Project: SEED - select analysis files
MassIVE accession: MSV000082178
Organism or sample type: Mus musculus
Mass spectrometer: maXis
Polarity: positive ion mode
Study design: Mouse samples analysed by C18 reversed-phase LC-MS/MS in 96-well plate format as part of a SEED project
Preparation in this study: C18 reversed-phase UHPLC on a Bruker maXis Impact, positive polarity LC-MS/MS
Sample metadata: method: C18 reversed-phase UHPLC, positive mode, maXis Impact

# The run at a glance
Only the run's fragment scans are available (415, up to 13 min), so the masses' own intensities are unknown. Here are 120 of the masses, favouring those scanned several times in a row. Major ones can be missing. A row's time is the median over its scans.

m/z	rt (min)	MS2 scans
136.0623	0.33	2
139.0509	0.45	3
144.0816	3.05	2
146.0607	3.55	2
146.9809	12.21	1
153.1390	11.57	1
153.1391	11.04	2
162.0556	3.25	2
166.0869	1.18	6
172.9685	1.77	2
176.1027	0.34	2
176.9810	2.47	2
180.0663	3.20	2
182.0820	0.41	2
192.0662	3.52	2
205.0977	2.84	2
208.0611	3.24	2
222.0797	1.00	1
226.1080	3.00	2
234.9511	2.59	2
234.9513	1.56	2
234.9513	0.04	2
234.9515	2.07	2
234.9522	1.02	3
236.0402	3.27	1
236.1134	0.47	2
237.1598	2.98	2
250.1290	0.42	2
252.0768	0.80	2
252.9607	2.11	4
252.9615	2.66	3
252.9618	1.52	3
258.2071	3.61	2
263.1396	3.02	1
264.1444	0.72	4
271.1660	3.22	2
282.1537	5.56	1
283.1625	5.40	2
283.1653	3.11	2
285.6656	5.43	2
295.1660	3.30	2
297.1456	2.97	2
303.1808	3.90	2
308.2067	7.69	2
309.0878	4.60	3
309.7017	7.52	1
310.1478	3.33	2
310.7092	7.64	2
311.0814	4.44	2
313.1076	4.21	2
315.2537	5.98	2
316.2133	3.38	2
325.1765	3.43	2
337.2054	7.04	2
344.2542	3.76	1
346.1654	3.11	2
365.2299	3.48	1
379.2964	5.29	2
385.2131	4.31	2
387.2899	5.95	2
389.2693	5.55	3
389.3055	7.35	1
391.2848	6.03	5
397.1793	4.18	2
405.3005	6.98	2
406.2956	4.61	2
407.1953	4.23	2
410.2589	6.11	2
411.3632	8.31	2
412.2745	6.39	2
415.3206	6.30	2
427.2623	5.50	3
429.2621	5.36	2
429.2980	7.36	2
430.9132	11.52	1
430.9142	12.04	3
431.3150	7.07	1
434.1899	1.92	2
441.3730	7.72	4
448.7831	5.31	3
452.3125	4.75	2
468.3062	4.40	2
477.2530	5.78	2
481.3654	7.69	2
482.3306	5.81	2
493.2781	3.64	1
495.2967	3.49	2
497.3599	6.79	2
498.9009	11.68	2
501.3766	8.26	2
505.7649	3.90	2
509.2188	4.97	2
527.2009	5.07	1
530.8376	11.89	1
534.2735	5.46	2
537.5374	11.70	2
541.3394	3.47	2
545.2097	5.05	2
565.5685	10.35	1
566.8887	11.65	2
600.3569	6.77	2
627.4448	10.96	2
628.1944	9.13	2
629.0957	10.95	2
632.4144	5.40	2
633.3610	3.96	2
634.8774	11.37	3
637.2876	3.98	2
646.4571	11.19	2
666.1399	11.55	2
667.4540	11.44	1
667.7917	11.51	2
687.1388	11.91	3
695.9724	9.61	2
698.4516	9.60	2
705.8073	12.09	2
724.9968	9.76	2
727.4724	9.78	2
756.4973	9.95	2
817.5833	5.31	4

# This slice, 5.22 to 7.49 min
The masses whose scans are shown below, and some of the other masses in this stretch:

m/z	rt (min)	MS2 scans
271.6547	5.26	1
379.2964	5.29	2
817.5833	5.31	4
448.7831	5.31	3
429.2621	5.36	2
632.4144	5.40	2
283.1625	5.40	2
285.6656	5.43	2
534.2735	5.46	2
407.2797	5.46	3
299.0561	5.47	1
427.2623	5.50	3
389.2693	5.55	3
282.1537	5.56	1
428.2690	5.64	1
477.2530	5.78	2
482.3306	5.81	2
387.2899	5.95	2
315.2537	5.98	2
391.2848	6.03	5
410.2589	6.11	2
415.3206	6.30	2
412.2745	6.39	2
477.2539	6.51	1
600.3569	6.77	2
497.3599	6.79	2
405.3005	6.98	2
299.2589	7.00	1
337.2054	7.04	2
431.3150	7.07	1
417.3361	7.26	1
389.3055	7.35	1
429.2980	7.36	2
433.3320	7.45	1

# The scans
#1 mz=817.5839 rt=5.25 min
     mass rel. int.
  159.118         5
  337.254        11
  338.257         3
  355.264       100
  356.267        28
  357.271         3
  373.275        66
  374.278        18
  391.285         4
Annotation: The ion is C48H81O10+. Confidence 1.00. Class: Steroids and steroid derivatives.
Fragment ions:
  m/z 373.275 C24H37O3+
  m/z 355.264 C24H35O2+
  m/z 337.254 C24H33O+
  m/z 159.118 C12H15+

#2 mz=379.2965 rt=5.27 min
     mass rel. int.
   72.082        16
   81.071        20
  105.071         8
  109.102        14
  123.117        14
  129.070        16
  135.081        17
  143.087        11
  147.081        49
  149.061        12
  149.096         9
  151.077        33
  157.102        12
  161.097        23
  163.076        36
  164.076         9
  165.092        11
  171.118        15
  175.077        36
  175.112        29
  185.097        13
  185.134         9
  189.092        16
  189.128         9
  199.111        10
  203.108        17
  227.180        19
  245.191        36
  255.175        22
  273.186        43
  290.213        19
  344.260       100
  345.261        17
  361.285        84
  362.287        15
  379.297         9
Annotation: Ion formula probably C22H39N2O3+. Confidence 0.54.
Fragment ions:
  m/z 379.297 C22H39N2O3+ (precursor)
  m/z 361.285 C22H37N2O2+ (loss of H2O)
  m/z 344.260 C22H34NO2+ (loss of H2O + NH3)
  m/z 290.213 C18H28NO2+ (loss of C4H11NO)
  m/z 245.191 C17H25O+ (loss of C5H14N2O2)
  m/z 203.108 C13H15O2+
  m/z 199.111 C14H15O+
  m/z 189.128 C13H17O+ (loss of C9H22N2O2)
  m/z 189.092 C12H13O2+
  m/z 185.134 C14H17+
  m/z 185.097 C13H13O+
  m/z 175.112 C12H15O+
  m/z 175.077 C11H11O2+
  m/z 171.118 C13H15+
  m/z 165.092 C10H13O2+
  m/z 163.076 C10H11O2+
  m/z 161.097 C11H13O+
  m/z 157.102 C12H13+
  m/z 151.077 C9H11O2+
  m/z 149.061 C9H9O2+
  m/z 147.081 C10H11O+
  m/z 143.087 C11H11+
  m/z 135.081 C9H11O+
  m/z 129.070 C10H9+
  m/z 123.117 C9H15+
  m/z 109.102 C8H13+
  m/z 105.071 C8H9+
  m/z 81.071 C6H9+
  m/z 72.082 C4H10N+

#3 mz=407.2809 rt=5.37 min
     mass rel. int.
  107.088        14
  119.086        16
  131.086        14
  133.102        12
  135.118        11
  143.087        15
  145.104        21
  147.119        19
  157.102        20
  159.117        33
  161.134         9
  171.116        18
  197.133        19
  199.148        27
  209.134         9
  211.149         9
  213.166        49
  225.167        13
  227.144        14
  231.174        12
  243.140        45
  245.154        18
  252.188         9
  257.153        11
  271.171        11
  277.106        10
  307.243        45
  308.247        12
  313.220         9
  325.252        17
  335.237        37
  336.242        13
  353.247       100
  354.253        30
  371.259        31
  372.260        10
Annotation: Tentative: 3-alpha-7-beta-12-keto (C24H38O5, [M+H]+), CC(CCC(=O)O)C1CCC2C3C(O)CC4CC(O)CCC4(C)C3CC(=O)C12C, or a close isomer. Class: Lipids and lipid-like molecules > Steroids and steroid derivatives.
Fragment ions:
  m/z 371.259 C24H35O3+ (loss of 2 H2O)
  m/z 353.247 C24H33O2+ (loss of 3 H2O)
  m/z 335.237 C24H31O+
  m/z 325.252 C23H33O+
  m/z 307.243 C23H31+
  m/z 245.154 C16H21O2+ (loss of C8H18O3)
  m/z 213.166 C16H21+ (loss of C8H18O5)
  m/z 211.149 C16H19+
  m/z 209.134 C16H17+
  m/z 199.148 C15H19+
  m/z 197.133 C15H17+
  m/z 161.134 C12H17+
  m/z 159.117 C12H15+
  m/z 157.102 C12H13+
  m/z 147.119 C11H15+
  m/z 143.087 C11H11+
  m/z 133.102 C10H13+
  m/z 131.086 C10H11+
  m/z 119.086 C9H11+

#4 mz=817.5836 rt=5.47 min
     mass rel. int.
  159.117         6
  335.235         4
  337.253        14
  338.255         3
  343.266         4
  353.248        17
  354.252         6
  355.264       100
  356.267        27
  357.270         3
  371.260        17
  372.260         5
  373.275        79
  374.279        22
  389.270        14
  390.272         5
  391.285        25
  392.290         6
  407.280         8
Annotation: The ion is C48H81O10+. Confidence 1.00. Class: Steroids and steroid derivatives.
Fragment ions:
  m/z 407.280 C24H39O5+
  m/z 391.285 C24H39O4+
  m/z 389.270 C24H37O4+
  m/z 373.275 C24H37O3+
  m/z 371.260 C24H35O3+
  m/z 355.264 C24H35O2+
  m/z 353.248 C24H33O2+
  m/z 343.266 C23H35O2+
  m/z 337.253 C24H33O+
  m/z 159.117 C12H15+

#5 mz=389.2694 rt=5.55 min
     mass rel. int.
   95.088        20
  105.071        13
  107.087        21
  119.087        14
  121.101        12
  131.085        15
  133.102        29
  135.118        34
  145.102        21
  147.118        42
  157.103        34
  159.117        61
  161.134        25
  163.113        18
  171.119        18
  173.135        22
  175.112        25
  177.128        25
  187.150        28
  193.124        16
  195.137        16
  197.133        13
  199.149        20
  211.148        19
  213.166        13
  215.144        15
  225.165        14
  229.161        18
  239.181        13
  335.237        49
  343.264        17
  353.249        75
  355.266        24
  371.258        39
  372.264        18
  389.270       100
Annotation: The ion is C24H37O4+. Confidence 1.00. Class: Steroids and steroid derivatives.
Fragment ions:
  m/z 389.270 C24H37O4+ (precursor)
  m/z 371.258 C24H35O3+ (loss of H2O)
  m/z 353.249 C24H33O2+ (loss of 2 H2O)
  m/z 343.264 C23H35O2+ (loss of CH2O2)
  m/z 335.237 C24H31O+ (loss of 3 H2O)
  m/z 239.181 C18H23+ (loss of C6H14O4)
  m/z 229.161 C16H21O+ (loss of C8H16O3)
  m/z 225.165 C17H21+ (loss of C7H16O4)
  m/z 215.144 C15H19O+ (loss of C9H18O3)
  m/z 213.166 C16H21+ (loss of C8H16O4)
  m/z 211.148 C16H19+ (loss of C8H18O4)
  m/z 199.149 C15H19+ (loss of C9H18O4)
  m/z 197.133 C15H17+ (loss of C9H20O4)
  m/z 193.124 C12H17O2+ (loss of C12H20O2)
  m/z 187.150 C14H19+
  m/z 177.128 C12H17O+
  m/z 175.112 C12H15O+
  m/z 171.119 C13H15+
  m/z 163.113 C11H15O+
  m/z 159.117 C12H15+
  m/z 157.103 C12H13+
  m/z 147.118 C11H15+
  m/z 145.102 C11H13+
  m/z 135.118 C10H15+
  m/z 133.102 C10H13+
  m/z 131.085 C10H11+
  m/z 121.101 C9H13+
  m/z 119.087 C9H11+
  m/z 107.087 C8H11+
  m/z 105.071 C8H9+

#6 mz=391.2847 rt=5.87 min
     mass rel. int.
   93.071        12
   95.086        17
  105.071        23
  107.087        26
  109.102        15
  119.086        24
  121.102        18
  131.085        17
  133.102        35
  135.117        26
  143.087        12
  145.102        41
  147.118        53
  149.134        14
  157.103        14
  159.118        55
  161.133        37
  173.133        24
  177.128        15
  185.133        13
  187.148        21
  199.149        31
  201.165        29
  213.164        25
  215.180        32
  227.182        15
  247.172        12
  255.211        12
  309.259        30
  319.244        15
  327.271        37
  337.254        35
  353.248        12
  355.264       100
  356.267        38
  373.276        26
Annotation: C24H39O4+; most likely C24H38O4 as [M+H]+. No structure assigned. Confidence 0.79. Class: Steroids and steroid derivatives.
Structure candidates, most likely first:
  CC(CCC(=O)O)C1CCC2C3CC(=O)C4CC(O)CCC4(C)C3CCC12C as [M+H]+: 0.16
  3beta,7beta-Dihydroxychol-5-en-24-oic Acid, CC(CCC(=O)O)C1CCC2C3C(O)C=C4CC(O)CCC4(C)C3CCC12C as [M+H]+: 0.06
  Muricholic acid, CC(CCC(=O)O)C1CCC2C3C(O)C(O)C4CC(O)CCC4(C)C3CCC12C as [M+H-H2O]+: 0.04
  12alpha-hydroxy-3-oxo-5beta-cholan-24-oate, CC(CCC(=O)O)C1CCC2C3CCC4CC(=O)CCC4(C)C3CC(O)C12C as [M+H]+: 0.04
  other: 0.70
Fragment ions:
  m/z 373.276 C24H37O3+ (loss of H2O)
  m/z 355.264 C24H35O2+ (loss of 2 H2O)
  m/z 337.254 C24H33O+ (loss of 3 H2O)
  m/z 327.271 C23H35O+ (loss of CH2O2 + H2O)
  m/z 319.244 C24H31+
  m/z 309.259 C23H33+
  m/z 255.211 C19H27+ (loss of C5H12O4)
  m/z 247.172 C16H23O2+ (loss of C8H16O2)
  m/z 227.182 C17H23+ (loss of C7H16O4)
  m/z 215.180 C16H23+ (loss of C8H16O4)
  m/z 213.164 C16H21+ (loss of C8H18O4)
  m/z 201.165 C15H21+ (loss of C9H18O4)
  m/z 199.149 C15H19+ (loss of C9H20O4)
  m/z 187.148 C14H19+
  m/z 185.133 C14H17+
  m/z 177.128 C12H17O+
  m/z 173.133 C13H17+
  m/z 161.133 C12H17+
  m/z 159.118 C12H15+
  m/z 157.103 C12H13+
  m/z 149.134 C11H17+
  m/z 147.118 C11H15+
  m/z 145.102 C11H13+
  m/z 143.087 C11H11+
  m/z 135.117 C10H15+
  m/z 133.102 C10H13+
  m/z 131.085 C10H11+
  m/z 121.102 C9H13+
  m/z 119.086 C9H11+
  m/z 109.102 C8H13+
  m/z 107.087 C8H11+
  m/z 105.071 C8H9+
  m/z 95.086 C7H11+
  m/z 93.071 C7H9+

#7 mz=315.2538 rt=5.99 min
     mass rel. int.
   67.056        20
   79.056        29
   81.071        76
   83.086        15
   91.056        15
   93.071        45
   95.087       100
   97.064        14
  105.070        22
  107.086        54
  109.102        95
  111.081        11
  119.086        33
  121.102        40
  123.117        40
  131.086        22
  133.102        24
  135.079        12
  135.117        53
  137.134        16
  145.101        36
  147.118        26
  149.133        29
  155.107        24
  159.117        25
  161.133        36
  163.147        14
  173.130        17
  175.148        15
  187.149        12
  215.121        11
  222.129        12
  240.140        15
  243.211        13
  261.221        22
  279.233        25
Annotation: C18H35O4+; most likely C18H34O4 as [M+H]+. No structure assigned. Confidence 0.89.
Structure candidates for C18H34O4 [M+H]+, most likely first:
  18-hydroxy-(9,10)-epoxy-octadecanoate, O=C(O)CCCCCCCC1OC1CCCCCCCCO: 0.11
  other: 0.89
Fragment ions:
  m/z 279.233 C18H31O2+ (loss of 2 H2O)
  m/z 261.221 C18H29O+ (loss of 3 H2O)
  m/z 243.211 C18H27+
  m/z 161.133 C12H17+
  m/z 159.117 C12H15+
  m/z 155.107 C9H15O2+ (loss of C9H20O2)
  m/z 149.133 C11H17+
  m/z 147.118 C11H15+
  m/z 145.101 C11H13+
  m/z 137.134 C10H17+ (loss of C8H18O4)
  m/z 135.117 C10H15+
  m/z 133.102 C10H13+
  m/z 131.086 C10H11+
  m/z 123.117 C9H15+ (loss of C9H20O4)
  m/z 121.102 C9H13+
  m/z 119.086 C9H11+
  m/z 111.081 C7H11O+
  m/z 109.102 C8H13+
  m/z 107.086 C8H11+
  m/z 105.070 C8H9+
  m/z 95.087 C7H11+
  m/z 93.071 C7H9+
  m/z 83.086 C6H11+
  m/z 81.071 C6H9+
  m/z 79.056 C6H7+

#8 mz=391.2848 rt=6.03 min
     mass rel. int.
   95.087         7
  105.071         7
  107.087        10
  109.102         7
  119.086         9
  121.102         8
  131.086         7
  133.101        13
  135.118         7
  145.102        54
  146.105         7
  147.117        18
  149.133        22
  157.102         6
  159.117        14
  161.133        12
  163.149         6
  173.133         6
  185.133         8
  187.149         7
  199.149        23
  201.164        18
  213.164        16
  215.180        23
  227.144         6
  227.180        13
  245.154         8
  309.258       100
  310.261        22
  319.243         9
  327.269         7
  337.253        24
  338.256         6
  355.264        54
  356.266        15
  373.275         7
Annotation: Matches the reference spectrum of 12-Ketolithocholic acid. Formula C24H38O4, ion [M+H]+, structure CC(CCC(=O)O)C1CCC2C3CCC4CC(O)CCC4(C)C3CC(=O)C12C. Compound class: Lipids and lipid-like molecules / Steroids and steroid derivatives.
Fragment ions:
  m/z 373.275 C24H37O3+ (loss of H2O)
  m/z 355.264 C24H35O2+ (loss of 2 H2O)
  m/z 337.253 C24H33O+ (loss of 3 H2O)
  m/z 327.269 C23H35O+ (loss of CH2O2 + H2O)
  m/z 319.243 C24H31+
  m/z 309.258 C23H33+
  m/z 245.154 C16H21O2+ (loss of C8H18O2)
  m/z 227.180 C17H23+ (loss of C7H16O4)
  m/z 215.180 C16H23+ (loss of C8H16O4)
  m/z 213.164 C16H21+ (loss of C8H18O4)
  m/z 201.164 C15H21+ (loss of C9H18O4)
  m/z 199.149 C15H19+ (loss of C9H20O4)
  m/z 187.149 C14H19+
  m/z 185.133 C14H17+
  m/z 173.133 C13H17+
  m/z 163.149 C12H19+
  m/z 161.133 C12H17+
  m/z 159.117 C12H15+
  m/z 157.102 C12H13+
  m/z 149.133 C11H17+
  m/z 147.117 C11H15+
  m/z 145.102 C11H13+
  m/z 135.118 C10H15+
  m/z 133.101 C10H13+
  m/z 131.086 C10H11+
  m/z 121.102 C9H13+
  m/z 119.086 C9H11+
  m/z 109.102 C8H13+
  m/z 107.087 C8H11+
  m/z 105.071 C8H9+
  m/z 95.087 C7H11+

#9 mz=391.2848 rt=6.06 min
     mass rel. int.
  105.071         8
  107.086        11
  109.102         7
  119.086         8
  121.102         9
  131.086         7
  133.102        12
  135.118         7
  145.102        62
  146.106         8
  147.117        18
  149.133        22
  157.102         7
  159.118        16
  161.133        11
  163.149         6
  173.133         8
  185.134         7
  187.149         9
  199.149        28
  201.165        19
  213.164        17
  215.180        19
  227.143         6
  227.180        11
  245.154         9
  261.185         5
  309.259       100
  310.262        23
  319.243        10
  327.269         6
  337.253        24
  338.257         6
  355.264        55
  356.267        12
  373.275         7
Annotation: 12-Ketolithocholic acid, C24H38O4, [M+H]+, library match (level 2). SMILES CC12CCC(O)CC1CCC1C2CC(=O)C2(C)C(C(C)CCC(=O)O)CCC12. Compound class: Steroids and steroid derivatives.
Fragment ions:
  m/z 373.275 C24H37O3+ (loss of H2O)
  m/z 355.264 C24H35O2+ (loss of 2 H2O)
  m/z 337.253 C24H33O+ (loss of 3 H2O)
  m/z 327.269 C23H35O+ (loss of CH2O2 + H2O)
  m/z 319.243 C24H31+
  m/z 309.259 C23H33+
  m/z 245.154 C16H21O2+ (loss of C8H18O2)
  m/z 227.180 C17H23+ (loss of C7H16O4)
  m/z 215.180 C16H23+ (loss of C8H16O4)
  m/z 213.164 C16H21+ (loss of C8H18O4)
  m/z 201.165 C15H21+ (loss of C9H18O4)
  m/z 199.149 C15H19+ (loss of C9H20O4)
  m/z 187.149 C14H19+
  m/z 185.134 C14H17+
  m/z 173.133 C13H17+
  m/z 163.149 C12H19+
  m/z 161.133 C12H17+
  m/z 159.118 C12H15+
  m/z 157.102 C12H13+
  m/z 149.133 C11H17+
  m/z 147.117 C11H15+
  m/z 145.102 C11H13+
  m/z 135.118 C10H15+
  m/z 133.102 C10H13+
  m/z 131.086 C10H11+
  m/z 121.102 C9H13+
  m/z 119.086 C9H11+
  m/z 109.102 C8H13+
  m/z 107.086 C8H11+
  m/z 105.071 C8H9+

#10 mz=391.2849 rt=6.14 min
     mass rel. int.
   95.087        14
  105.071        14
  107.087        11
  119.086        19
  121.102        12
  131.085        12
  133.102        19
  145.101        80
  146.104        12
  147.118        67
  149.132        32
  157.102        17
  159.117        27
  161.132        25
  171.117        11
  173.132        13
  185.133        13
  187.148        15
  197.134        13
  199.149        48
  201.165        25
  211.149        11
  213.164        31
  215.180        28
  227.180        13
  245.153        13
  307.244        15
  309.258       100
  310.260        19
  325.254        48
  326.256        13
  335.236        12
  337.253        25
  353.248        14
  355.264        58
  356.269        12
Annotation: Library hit: 12-Ketolithocholic acid; C24H38O4; [M+H]+; CC(CCC(=O)O)C1CCC2C3CCC4CC(O)CCC4(C)C3CC(=O)C12C. (Lipids and lipid-like molecules / Steroids and steroid derivatives).
Fragment ions:
  m/z 355.264 C24H35O2+ (loss of 2 H2O)
  m/z 337.253 C24H33O+ (loss of 3 H2O)
  m/z 309.258 C23H33+
  m/z 245.153 C16H21O2+ (loss of C8H18O2)
  m/z 227.180 C17H23+ (loss of C7H16O4)
  m/z 215.180 C16H23+ (loss of C8H16O4)
  m/z 213.164 C16H21+ (loss of C8H18O4)
  m/z 201.165 C15H21+ (loss of C9H18O4)
  m/z 199.149 C15H19+ (loss of C9H20O4)
  m/z 185.133 C14H17+
  m/z 173.132 C13H17+
  m/z 171.117 C13H15+
  m/z 161.132 C12H17+
  m/z 159.117 C12H15+
  m/z 157.102 C12H13+
  m/z 149.132 C11H17+
  m/z 147.118 C11H15+
  m/z 145.101 C11H13+
  m/z 133.102 C10H13+
  m/z 131.085 C10H11+
  m/z 121.102 C9H13+
  m/z 119.086 C9H11+
  m/z 107.087 C8H11+
  m/z 105.071 C8H9+

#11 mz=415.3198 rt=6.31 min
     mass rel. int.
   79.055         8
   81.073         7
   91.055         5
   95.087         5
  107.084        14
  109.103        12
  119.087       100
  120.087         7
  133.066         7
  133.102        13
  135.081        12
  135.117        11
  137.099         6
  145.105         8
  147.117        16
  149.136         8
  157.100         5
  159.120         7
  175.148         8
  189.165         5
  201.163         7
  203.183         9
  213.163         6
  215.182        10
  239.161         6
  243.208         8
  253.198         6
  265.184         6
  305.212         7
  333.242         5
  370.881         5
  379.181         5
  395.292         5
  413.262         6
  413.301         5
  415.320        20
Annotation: The ion is C27H43O3+. Confidence 0.97.
Fragment ions:
  m/z 415.320 C27H43O3+ (precursor)
  m/z 333.242 C21H33O3+ (loss of C6H10)
  m/z 305.212 C19H29O3+ (loss of C8H14)
  m/z 253.198 C19H25+ (loss of C8H18O3)
  m/z 213.163 C16H21+
  m/z 189.165 C14H21+
  m/z 175.148 C13H19+
  m/z 147.117 C11H15+
  m/z 135.117 C10H15+
  m/z 135.081 C9H11O+
  m/z 133.102 C10H13+
  m/z 133.066 C9H9O+
  m/z 119.087 C9H11+
  m/z 91.055 C7H7+
  m/z 79.055 C6H7+

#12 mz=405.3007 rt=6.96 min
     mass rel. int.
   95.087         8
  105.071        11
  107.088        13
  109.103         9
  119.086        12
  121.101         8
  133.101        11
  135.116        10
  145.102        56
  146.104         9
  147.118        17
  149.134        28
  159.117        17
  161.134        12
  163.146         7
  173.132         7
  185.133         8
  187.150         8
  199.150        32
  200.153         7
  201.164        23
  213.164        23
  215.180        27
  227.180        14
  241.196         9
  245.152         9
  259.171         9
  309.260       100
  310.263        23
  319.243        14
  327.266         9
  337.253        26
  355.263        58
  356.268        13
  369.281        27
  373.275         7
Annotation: methyl (3alpha)-3-hydroxy-12-oxocholan-24-oate, C25H40O4, [M+H]+, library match (level 2). SMILES COC(=O)CCC(C)C1CCC2C3CCC4CC(O)CCC4(C)C3CC(=O)C12C. Class: Lipids and lipid-like molecules / Steroids and steroid derivatives.
Fragment ions:
  m/z 373.275 C24H37O3+ (loss of CH4O)
  m/z 369.281 C25H37O2+ (loss of 2 H2O)
  m/z 355.263 C24H35O2+
  m/z 337.253 C24H33O+
  m/z 319.243 C24H31+
  m/z 309.260 C23H33+
  m/z 259.171 C17H23O2+ (loss of C8H18O2)
  m/z 241.196 C18H25+ (loss of C7H16O4)
  m/z 227.180 C17H23+ (loss of C8H18O4)
  m/z 215.180 C16H23+ (loss of C9H18O4)
  m/z 213.164 C16H21+ (loss of C9H20O4)
  m/z 201.164 C15H21+
  m/z 199.150 C15H19+
  m/z 185.133 C14H17+
  m/z 161.134 C12H17+
  m/z 159.117 C12H15+
  m/z 149.134 C11H17+
  m/z 147.118 C11H15+
  m/z 145.102 C11H13+
  m/z 133.101 C10H13+
  m/z 121.101 C9H13+
  m/z 119.086 C9H11+
  m/z 109.103 C8H13+
  m/z 105.071 C8H9+

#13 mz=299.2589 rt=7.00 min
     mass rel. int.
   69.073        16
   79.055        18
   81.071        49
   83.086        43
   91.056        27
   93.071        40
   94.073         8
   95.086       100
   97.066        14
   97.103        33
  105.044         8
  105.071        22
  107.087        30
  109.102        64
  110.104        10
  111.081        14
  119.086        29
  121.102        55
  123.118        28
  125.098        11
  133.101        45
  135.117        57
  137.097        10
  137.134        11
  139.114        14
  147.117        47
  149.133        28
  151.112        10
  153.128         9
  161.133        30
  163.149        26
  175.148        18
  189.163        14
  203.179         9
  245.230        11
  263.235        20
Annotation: A weak lead: FA 18:1;O, C18H34O3, [M+H]+. Confidence 0.51.
Fragment ions:
  m/z 203.179 C15H23+
  m/z 163.149 C12H19+
  m/z 161.133 C12H17+
  m/z 153.128 C10H17O+ (loss of C8H18O2)
  m/z 151.112 C10H15O+
  m/z 149.133 C11H17+
  m/z 147.117 C11H15+
  m/z 139.114 C9H15O+ (loss of C9H20O2)
  m/z 137.097 C9H13O+
  m/z 135.117 C10H15+
  m/z 133.101 C10H13+
  m/z 123.118 C9H15+ (loss of C9H20O3)
  m/z 121.102 C9H13+
  m/z 119.086 C9H11+
  m/z 111.081 C7H11O+ (loss of C11H24O2)
  m/z 109.102 C8H13+ (loss of C10H22O3)
  m/z 105.071 C8H9+
  m/z 97.066 C6H9O+
  m/z 95.086 C7H11+
  m/z 93.071 C7H9+
  m/z 91.056 C7H7+
  m/z 83.086 C6H11+
  m/z 81.071 C6H9+
  m/z 79.055 C6H7+

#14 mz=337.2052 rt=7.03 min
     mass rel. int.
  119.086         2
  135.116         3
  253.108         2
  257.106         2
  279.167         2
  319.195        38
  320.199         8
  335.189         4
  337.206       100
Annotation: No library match. Candidate ion formulas, none certain: C19H30ClN2O+, score 0.10. Mass differences fit H2O to 319.195. Small ions: 119.086 C9H11+.

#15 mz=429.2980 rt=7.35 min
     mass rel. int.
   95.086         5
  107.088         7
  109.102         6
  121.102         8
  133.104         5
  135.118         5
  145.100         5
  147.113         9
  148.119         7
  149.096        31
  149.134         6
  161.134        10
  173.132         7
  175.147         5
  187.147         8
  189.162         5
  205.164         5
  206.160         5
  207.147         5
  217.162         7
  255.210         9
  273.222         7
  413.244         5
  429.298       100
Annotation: Ion formula probably C25H42NaO4+. Confidence 0.70.
Structure candidates for C25H42O4 [M+Na]+, most likely first:
  Homochenodeoxycholic acid, CC(CCCC(=O)O)C1CCC2C3C(O)CC4CC(O)CCC4(C)C3CCC12C: 0.07
  Methyl Deoxycholate, COC(=O)CCC(C)C1CCC2C3CCC4CC(O)CCC4(C)C3CC(O)C12C: 0.06
  COC(=O)CCC(C)C1CCC2C3C(O)CC4CC(O)CCC4(C)C3CCC12C: 0.04
  COC(=O)CCC(C)C1CCC2C3CC(O)C4CC(O)CCC4(C)C3CCC12C: 0.04
  COCC(C)C1CCC2C3C(=O)CC4CC(OC)(OC)CCC4(C)C3CCC12C: 0.04
  other: 0.75
Fragment ions:
  m/z 429.298 C25H42NaO4+ (precursor)
  m/z 161.134 C12H17+
  m/z 149.096 C10H13O+
  m/z 135.118 C10H15+
  m/z 121.102 C9H13+
  m/z 109.102 C8H13+
  m/z 95.086 C7H11+

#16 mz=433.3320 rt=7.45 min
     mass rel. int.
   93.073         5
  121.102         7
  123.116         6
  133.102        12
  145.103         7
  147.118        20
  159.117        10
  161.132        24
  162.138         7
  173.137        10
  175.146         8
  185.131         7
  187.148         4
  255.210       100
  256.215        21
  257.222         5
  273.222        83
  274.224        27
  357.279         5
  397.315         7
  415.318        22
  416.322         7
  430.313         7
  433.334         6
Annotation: [M+H]+ of C27H44O4; a weak lead is Barbourgenin, CC1C2C(CC3C4CCC5CC(O)CCC5(C)C4CCC32C)OC12CCC(CO)CO2 or something close to it. Confidence 0.50.
Fragment ions:
  m/z 433.334 C27H45O4+ (precursor)
  m/z 357.279 C24H37O2+ (loss of C3H8O2)
  m/z 273.222 C19H29O+ (loss of C8H16O3)
  m/z 255.210 C19H27+ (loss of C8H18O4)
  m/z 161.132 C12H17+
  m/z 159.117 C12H15+
  m/z 147.118 C11H15+
  m/z 145.103 C11H13+
  m/z 133.102 C10H13+
  m/z 121.102 C9H13+

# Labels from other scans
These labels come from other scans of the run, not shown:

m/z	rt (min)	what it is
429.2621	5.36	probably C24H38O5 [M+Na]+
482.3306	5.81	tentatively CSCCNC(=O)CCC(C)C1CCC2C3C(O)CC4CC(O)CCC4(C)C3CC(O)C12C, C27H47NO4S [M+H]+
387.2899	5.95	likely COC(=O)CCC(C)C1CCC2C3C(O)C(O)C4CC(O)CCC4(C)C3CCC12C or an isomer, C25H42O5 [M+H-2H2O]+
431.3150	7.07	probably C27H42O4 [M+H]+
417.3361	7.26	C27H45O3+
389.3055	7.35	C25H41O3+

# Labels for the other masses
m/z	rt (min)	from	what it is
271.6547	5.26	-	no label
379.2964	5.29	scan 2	tentatively C22H39N2O3+
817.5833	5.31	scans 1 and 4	C48H81O10+
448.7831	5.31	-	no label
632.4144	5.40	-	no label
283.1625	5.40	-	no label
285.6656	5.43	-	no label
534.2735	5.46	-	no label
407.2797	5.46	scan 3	tentatively 3-alpha-7-beta-12-keto or an isomer, C24H38O5 [M+H]+
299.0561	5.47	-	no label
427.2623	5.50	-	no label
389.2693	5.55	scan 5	C24H37O4+
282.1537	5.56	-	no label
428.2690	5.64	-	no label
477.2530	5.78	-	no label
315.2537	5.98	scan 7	probably C18H34O4 [M+H]+
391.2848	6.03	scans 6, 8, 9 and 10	putatively 12-Ketolithocholic acid, C24H38O4 [M+H]+
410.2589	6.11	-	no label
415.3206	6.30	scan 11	C27H43O3+
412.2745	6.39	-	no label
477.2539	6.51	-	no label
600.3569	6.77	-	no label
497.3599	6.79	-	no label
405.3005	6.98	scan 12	putatively methyl (3alpha)-3-hydroxy-12-oxocholan-24-oate, C25H40O4 [M+H]+
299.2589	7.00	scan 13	tentatively FA 18:1;O, C18H34O3 [M+H]+
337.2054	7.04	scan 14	no label
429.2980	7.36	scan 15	tentatively C25H42NaO4+
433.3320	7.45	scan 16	tentatively Barbourgenin or an isomer, C27H44O4 [M+H]+